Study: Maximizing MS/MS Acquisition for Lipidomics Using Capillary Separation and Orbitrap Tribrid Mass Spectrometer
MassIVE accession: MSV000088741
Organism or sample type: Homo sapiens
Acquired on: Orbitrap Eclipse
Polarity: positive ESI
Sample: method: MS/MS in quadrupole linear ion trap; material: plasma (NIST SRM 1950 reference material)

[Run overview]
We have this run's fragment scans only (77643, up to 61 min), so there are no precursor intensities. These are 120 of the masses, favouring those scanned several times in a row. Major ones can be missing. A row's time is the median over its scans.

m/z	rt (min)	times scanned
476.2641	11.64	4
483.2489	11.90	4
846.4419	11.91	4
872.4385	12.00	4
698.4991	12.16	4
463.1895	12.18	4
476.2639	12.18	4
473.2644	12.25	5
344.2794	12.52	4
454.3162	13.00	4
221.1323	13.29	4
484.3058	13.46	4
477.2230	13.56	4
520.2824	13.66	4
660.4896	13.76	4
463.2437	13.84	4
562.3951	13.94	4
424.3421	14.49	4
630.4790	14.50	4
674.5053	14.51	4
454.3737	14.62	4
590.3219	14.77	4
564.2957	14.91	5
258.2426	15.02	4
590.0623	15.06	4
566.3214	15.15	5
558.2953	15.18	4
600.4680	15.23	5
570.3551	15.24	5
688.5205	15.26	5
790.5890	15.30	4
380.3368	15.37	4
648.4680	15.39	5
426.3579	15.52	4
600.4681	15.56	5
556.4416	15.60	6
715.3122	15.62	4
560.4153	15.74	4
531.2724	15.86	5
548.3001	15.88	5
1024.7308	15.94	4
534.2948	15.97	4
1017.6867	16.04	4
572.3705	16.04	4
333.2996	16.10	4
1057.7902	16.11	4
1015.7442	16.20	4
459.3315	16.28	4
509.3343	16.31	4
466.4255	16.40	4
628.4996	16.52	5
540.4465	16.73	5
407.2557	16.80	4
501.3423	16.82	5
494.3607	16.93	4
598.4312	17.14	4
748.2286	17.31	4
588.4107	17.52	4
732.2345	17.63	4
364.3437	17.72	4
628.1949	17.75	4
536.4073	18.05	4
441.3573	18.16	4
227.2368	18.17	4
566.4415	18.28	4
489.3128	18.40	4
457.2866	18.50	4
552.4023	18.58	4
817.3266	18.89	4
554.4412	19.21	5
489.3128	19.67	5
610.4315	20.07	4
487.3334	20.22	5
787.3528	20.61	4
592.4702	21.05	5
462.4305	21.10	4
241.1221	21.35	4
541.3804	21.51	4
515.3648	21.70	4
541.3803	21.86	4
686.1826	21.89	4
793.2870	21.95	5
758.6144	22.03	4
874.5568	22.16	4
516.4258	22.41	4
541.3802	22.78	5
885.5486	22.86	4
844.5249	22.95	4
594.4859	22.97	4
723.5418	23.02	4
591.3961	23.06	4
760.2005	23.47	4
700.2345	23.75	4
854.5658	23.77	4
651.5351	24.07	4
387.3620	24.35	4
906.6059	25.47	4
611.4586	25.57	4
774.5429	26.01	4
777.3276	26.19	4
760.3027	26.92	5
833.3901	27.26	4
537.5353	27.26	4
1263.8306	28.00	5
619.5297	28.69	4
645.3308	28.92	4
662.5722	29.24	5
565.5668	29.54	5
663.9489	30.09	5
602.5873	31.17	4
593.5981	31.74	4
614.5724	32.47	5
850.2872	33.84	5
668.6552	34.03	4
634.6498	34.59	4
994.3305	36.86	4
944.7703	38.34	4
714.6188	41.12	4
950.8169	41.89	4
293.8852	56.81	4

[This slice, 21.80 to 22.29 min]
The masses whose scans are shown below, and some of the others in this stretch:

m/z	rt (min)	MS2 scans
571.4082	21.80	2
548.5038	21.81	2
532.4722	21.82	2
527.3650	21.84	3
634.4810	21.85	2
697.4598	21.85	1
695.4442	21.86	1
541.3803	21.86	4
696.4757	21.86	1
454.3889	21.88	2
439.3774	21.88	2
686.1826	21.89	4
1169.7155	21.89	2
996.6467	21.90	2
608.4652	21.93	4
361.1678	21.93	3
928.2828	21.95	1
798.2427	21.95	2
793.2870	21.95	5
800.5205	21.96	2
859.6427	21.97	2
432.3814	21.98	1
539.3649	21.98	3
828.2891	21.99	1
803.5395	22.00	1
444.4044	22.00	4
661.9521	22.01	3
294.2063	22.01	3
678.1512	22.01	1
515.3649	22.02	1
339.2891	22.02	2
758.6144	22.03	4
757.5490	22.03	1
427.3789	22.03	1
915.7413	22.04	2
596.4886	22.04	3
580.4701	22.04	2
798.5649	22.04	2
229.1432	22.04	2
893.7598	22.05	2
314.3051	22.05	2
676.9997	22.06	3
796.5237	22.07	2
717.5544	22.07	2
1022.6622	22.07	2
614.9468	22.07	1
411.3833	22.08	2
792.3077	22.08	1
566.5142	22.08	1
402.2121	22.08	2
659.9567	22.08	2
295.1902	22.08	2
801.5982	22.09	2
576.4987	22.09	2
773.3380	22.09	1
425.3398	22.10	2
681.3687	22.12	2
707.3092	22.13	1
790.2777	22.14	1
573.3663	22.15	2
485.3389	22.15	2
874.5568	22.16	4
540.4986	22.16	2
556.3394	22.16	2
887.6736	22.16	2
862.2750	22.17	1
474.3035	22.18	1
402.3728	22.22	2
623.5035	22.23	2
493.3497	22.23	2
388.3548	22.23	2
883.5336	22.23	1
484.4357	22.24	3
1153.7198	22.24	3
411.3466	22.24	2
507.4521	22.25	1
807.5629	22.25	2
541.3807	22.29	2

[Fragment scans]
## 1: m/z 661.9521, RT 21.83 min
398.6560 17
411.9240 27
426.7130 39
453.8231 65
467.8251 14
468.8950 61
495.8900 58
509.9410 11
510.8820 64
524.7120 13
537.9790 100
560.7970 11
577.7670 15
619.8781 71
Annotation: Likely inorganic or metal-containing ion. (p = 0.65)

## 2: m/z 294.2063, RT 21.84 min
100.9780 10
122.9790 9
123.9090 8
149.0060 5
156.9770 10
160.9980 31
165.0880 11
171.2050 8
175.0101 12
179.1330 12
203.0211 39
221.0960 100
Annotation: Ion formula probably C17H28NO3+. Much of the strong signal is not assigned to this ion.

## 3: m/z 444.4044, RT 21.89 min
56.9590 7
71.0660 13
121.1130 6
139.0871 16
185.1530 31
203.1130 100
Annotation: Ion formula C26H54NO4+; adduct and structure open. A better scan would help confirm this. Much of the strong signal is not assigned to this ion.

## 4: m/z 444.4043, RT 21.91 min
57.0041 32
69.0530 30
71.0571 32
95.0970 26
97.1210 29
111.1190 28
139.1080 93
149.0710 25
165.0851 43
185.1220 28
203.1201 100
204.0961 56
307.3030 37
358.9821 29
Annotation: Ion formula C26H54NO4+; adduct and structure open. A better scan would help confirm this. Much of the strong signal is not assigned to this ion.

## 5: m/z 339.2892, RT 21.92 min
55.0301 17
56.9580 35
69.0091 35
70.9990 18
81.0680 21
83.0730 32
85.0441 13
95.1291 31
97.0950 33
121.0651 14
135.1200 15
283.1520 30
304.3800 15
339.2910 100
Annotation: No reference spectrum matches. No confident formula.

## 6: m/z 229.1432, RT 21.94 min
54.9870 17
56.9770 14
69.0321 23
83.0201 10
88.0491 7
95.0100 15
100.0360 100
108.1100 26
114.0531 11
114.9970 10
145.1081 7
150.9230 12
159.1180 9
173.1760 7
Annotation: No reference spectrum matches. No confident formula.

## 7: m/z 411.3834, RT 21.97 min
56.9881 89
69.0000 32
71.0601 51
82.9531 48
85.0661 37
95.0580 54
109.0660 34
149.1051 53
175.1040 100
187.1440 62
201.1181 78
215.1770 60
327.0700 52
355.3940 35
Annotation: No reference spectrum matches. No confident formula.

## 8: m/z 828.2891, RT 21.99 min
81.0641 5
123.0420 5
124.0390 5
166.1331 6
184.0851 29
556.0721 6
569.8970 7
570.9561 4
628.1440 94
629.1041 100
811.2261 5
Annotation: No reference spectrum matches. No confident formula.

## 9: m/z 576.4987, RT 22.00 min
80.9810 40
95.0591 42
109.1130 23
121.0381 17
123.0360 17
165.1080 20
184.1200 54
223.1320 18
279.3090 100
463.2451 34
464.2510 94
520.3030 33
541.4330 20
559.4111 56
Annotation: Ion formula C36H66NO4+; adduct and structure open. A better scan would help confirm this. Much of the strong signal is not assigned to this ion.

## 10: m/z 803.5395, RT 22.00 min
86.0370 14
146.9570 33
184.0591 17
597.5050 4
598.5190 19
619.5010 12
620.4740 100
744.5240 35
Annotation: A weak lead: PC 36:5, C44H78NO8P, [M+Na]+. The selected precursor is its M+1 isotope peak. (p = 0.59)

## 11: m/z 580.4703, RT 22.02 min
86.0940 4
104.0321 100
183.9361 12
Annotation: Ion formula C31H67NO6P+; adduct and structure open. A better scan would help confirm this. Much of the strong signal is not assigned to this ion.

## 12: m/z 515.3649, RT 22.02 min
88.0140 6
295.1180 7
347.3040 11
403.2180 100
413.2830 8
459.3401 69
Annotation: Ion formula C32H52O3P+; adduct and structure open. A better scan would help confirm this.

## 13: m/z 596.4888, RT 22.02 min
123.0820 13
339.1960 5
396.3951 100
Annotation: Ion formula C35H66NO6+; adduct and structure open. (p = 0.92) Class: Fatty Acyls. A better scan would help confirm this.

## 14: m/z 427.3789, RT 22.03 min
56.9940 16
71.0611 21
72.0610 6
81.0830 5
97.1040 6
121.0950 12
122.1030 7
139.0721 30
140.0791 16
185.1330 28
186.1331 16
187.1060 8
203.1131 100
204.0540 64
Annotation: Ion formula C26H51O4+; adduct and structure open. A better scan would help confirm this. Much of the strong signal is not assigned to this ion.

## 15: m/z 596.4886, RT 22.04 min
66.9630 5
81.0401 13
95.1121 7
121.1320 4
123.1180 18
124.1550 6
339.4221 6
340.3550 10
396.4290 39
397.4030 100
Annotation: Ion formula probably C35H66NO6+. (p = 0.57).
Assigned peaks:
397.4030 = C26H53O2+ loss of C9H13NO4

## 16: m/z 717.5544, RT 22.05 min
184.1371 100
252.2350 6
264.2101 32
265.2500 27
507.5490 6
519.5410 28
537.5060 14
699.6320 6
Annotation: Ion formula probably C39H78N2O7P+. A better scan would help confirm this.

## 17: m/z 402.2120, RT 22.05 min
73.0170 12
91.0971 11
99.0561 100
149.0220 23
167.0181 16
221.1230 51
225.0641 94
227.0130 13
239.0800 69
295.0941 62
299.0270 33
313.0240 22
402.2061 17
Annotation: Likely siloxane background ion. A better scan would help confirm this. (p = 0.93)

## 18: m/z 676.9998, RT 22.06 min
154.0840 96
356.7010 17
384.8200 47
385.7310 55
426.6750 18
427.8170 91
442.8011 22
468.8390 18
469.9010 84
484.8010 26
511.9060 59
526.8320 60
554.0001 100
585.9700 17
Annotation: Likely inorganic or metal-containing ion. (p = 0.65)

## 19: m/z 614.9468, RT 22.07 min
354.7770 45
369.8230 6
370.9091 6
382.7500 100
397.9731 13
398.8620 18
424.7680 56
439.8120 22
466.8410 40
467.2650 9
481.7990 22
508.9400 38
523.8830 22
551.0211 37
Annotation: Likely inorganic or metal-containing ion. (p = 0.65)

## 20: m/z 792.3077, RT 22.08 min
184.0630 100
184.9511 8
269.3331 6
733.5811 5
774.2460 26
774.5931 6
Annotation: Ion formula probably C38H50NO17+. Much of the strong signal is not assigned to this ion.

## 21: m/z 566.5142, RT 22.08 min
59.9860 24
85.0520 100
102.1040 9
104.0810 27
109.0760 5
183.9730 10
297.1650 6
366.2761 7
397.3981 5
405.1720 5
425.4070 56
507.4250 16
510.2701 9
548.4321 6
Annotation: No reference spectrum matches. No confident formula.

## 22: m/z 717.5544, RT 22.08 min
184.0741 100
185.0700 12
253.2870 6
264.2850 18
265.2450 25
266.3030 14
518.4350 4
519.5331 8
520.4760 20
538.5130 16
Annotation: Ion formula probably C39H78N2O7P+.

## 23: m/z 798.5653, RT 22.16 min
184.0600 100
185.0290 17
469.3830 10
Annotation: A weak lead: PC 36:4;O, C44H80NO9P, [M+H]+. This ion alone may not settle the call. (p = 0.64).
Assigned peaks:
184.0600 = C8H10NO4+

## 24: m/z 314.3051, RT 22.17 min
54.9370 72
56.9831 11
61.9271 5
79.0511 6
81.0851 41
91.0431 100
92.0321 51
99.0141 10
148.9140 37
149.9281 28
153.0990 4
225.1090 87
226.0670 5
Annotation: Ion formula probably C19H40NO2+. Much of the strong signal is not assigned to this ion.

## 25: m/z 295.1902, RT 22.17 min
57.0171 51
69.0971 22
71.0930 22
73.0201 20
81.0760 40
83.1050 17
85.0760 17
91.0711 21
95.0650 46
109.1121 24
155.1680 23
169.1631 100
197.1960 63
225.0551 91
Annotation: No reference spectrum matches. No confident formula.

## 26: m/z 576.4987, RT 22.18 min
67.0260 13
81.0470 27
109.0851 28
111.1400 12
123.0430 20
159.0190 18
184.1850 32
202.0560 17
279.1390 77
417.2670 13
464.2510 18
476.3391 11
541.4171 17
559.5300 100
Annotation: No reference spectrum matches. No confident formula.

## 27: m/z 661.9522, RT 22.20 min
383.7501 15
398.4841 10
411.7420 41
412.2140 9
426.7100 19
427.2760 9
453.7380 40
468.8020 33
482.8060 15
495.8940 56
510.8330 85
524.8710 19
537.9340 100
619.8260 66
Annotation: Likely inorganic or metal-containing ion. (p = 0.65)

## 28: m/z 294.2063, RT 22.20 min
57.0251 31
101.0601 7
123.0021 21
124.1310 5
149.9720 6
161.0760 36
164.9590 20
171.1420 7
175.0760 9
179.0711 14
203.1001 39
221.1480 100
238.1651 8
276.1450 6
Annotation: Ion formula probably C17H28NO3+. Much of the strong signal is not assigned to this ion.

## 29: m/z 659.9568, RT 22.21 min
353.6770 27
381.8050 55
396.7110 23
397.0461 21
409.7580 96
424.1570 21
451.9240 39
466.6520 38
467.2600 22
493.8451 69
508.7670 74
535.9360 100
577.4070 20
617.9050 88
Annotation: Likely inorganic or metal-containing ion. (p = 0.65)

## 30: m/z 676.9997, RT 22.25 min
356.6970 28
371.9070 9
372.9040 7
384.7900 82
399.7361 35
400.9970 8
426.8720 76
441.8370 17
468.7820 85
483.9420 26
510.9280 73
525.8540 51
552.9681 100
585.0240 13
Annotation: Likely inorganic or metal-containing ion. (p = 0.65)

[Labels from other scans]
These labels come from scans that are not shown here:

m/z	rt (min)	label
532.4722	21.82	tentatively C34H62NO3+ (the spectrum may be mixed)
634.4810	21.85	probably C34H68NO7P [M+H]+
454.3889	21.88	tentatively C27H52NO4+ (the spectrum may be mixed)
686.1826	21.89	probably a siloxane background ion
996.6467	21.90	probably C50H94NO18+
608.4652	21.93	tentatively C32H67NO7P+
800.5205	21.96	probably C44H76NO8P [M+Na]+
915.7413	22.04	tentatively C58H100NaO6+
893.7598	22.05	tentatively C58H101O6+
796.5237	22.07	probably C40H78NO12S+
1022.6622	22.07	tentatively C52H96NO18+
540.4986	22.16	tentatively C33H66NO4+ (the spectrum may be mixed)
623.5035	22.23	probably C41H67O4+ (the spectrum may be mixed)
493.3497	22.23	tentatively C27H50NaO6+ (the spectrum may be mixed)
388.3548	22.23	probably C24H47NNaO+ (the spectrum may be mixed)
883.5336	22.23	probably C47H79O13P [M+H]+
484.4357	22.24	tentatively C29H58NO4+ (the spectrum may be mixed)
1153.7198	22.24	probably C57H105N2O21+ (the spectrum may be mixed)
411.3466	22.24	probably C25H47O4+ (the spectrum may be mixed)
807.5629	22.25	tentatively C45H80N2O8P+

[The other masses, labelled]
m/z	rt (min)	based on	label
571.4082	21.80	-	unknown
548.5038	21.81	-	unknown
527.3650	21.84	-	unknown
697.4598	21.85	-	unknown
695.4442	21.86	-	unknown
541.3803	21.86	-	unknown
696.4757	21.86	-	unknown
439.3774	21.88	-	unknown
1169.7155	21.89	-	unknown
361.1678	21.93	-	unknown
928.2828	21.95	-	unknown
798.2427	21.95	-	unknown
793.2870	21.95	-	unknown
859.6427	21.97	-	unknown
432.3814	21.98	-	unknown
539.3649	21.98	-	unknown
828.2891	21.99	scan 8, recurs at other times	unknown (perhaps background, or a peak's tail)
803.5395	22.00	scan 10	perhaps an isotope peak of C44H78NNaO8P+
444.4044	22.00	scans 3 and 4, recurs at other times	probably C26H54NO4+ (the spectrum may be mixed) (perhaps background, or a peak's tail)
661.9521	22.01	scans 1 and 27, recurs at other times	probably an inorganic or metal-containing ion (perhaps background, or a peak's tail)
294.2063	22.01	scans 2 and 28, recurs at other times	tentatively C17H28NO3+ (the spectrum may be mixed) (perhaps background, or a peak's tail)
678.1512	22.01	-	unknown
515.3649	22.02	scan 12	probably C32H52O3P+
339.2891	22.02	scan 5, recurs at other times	unknown (perhaps background, or a peak's tail)
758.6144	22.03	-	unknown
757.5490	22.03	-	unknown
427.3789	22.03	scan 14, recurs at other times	probably C26H51O4+ (the spectrum may be mixed) (perhaps background, or a peak's tail)
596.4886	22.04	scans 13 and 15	probably C35H66NO6+
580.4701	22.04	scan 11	probably C31H67NO6P+ (the spectrum may be mixed)
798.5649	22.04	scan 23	tentatively PC 36:4;O, C44H80NO9P [M+H]+
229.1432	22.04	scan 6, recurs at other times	unknown (perhaps background, or a peak's tail)
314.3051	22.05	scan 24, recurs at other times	tentatively C19H40NO2+ (the spectrum may be mixed) (perhaps background, or a peak's tail)
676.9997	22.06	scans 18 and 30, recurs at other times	probably an inorganic or metal-containing ion (perhaps background, or a peak's tail)
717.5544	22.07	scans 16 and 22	tentatively C39H78N2O7P+
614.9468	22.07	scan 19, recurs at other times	probably an inorganic or metal-containing ion (perhaps background, or a peak's tail)
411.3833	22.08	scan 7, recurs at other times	unknown (perhaps background, or a peak's tail)
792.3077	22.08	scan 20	tentatively C38H50NO17+ (the spectrum may be mixed)
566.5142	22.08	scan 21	unknown
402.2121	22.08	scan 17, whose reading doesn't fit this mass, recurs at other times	unknown (perhaps background, or a peak's tail)
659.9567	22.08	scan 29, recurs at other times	probably an inorganic or metal-containing ion (perhaps background, or a peak's tail)
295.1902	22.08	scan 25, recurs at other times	unknown (perhaps background, or a peak's tail)
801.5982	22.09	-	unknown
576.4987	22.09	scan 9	probably C36H66NO4+ (the spectrum may be mixed)
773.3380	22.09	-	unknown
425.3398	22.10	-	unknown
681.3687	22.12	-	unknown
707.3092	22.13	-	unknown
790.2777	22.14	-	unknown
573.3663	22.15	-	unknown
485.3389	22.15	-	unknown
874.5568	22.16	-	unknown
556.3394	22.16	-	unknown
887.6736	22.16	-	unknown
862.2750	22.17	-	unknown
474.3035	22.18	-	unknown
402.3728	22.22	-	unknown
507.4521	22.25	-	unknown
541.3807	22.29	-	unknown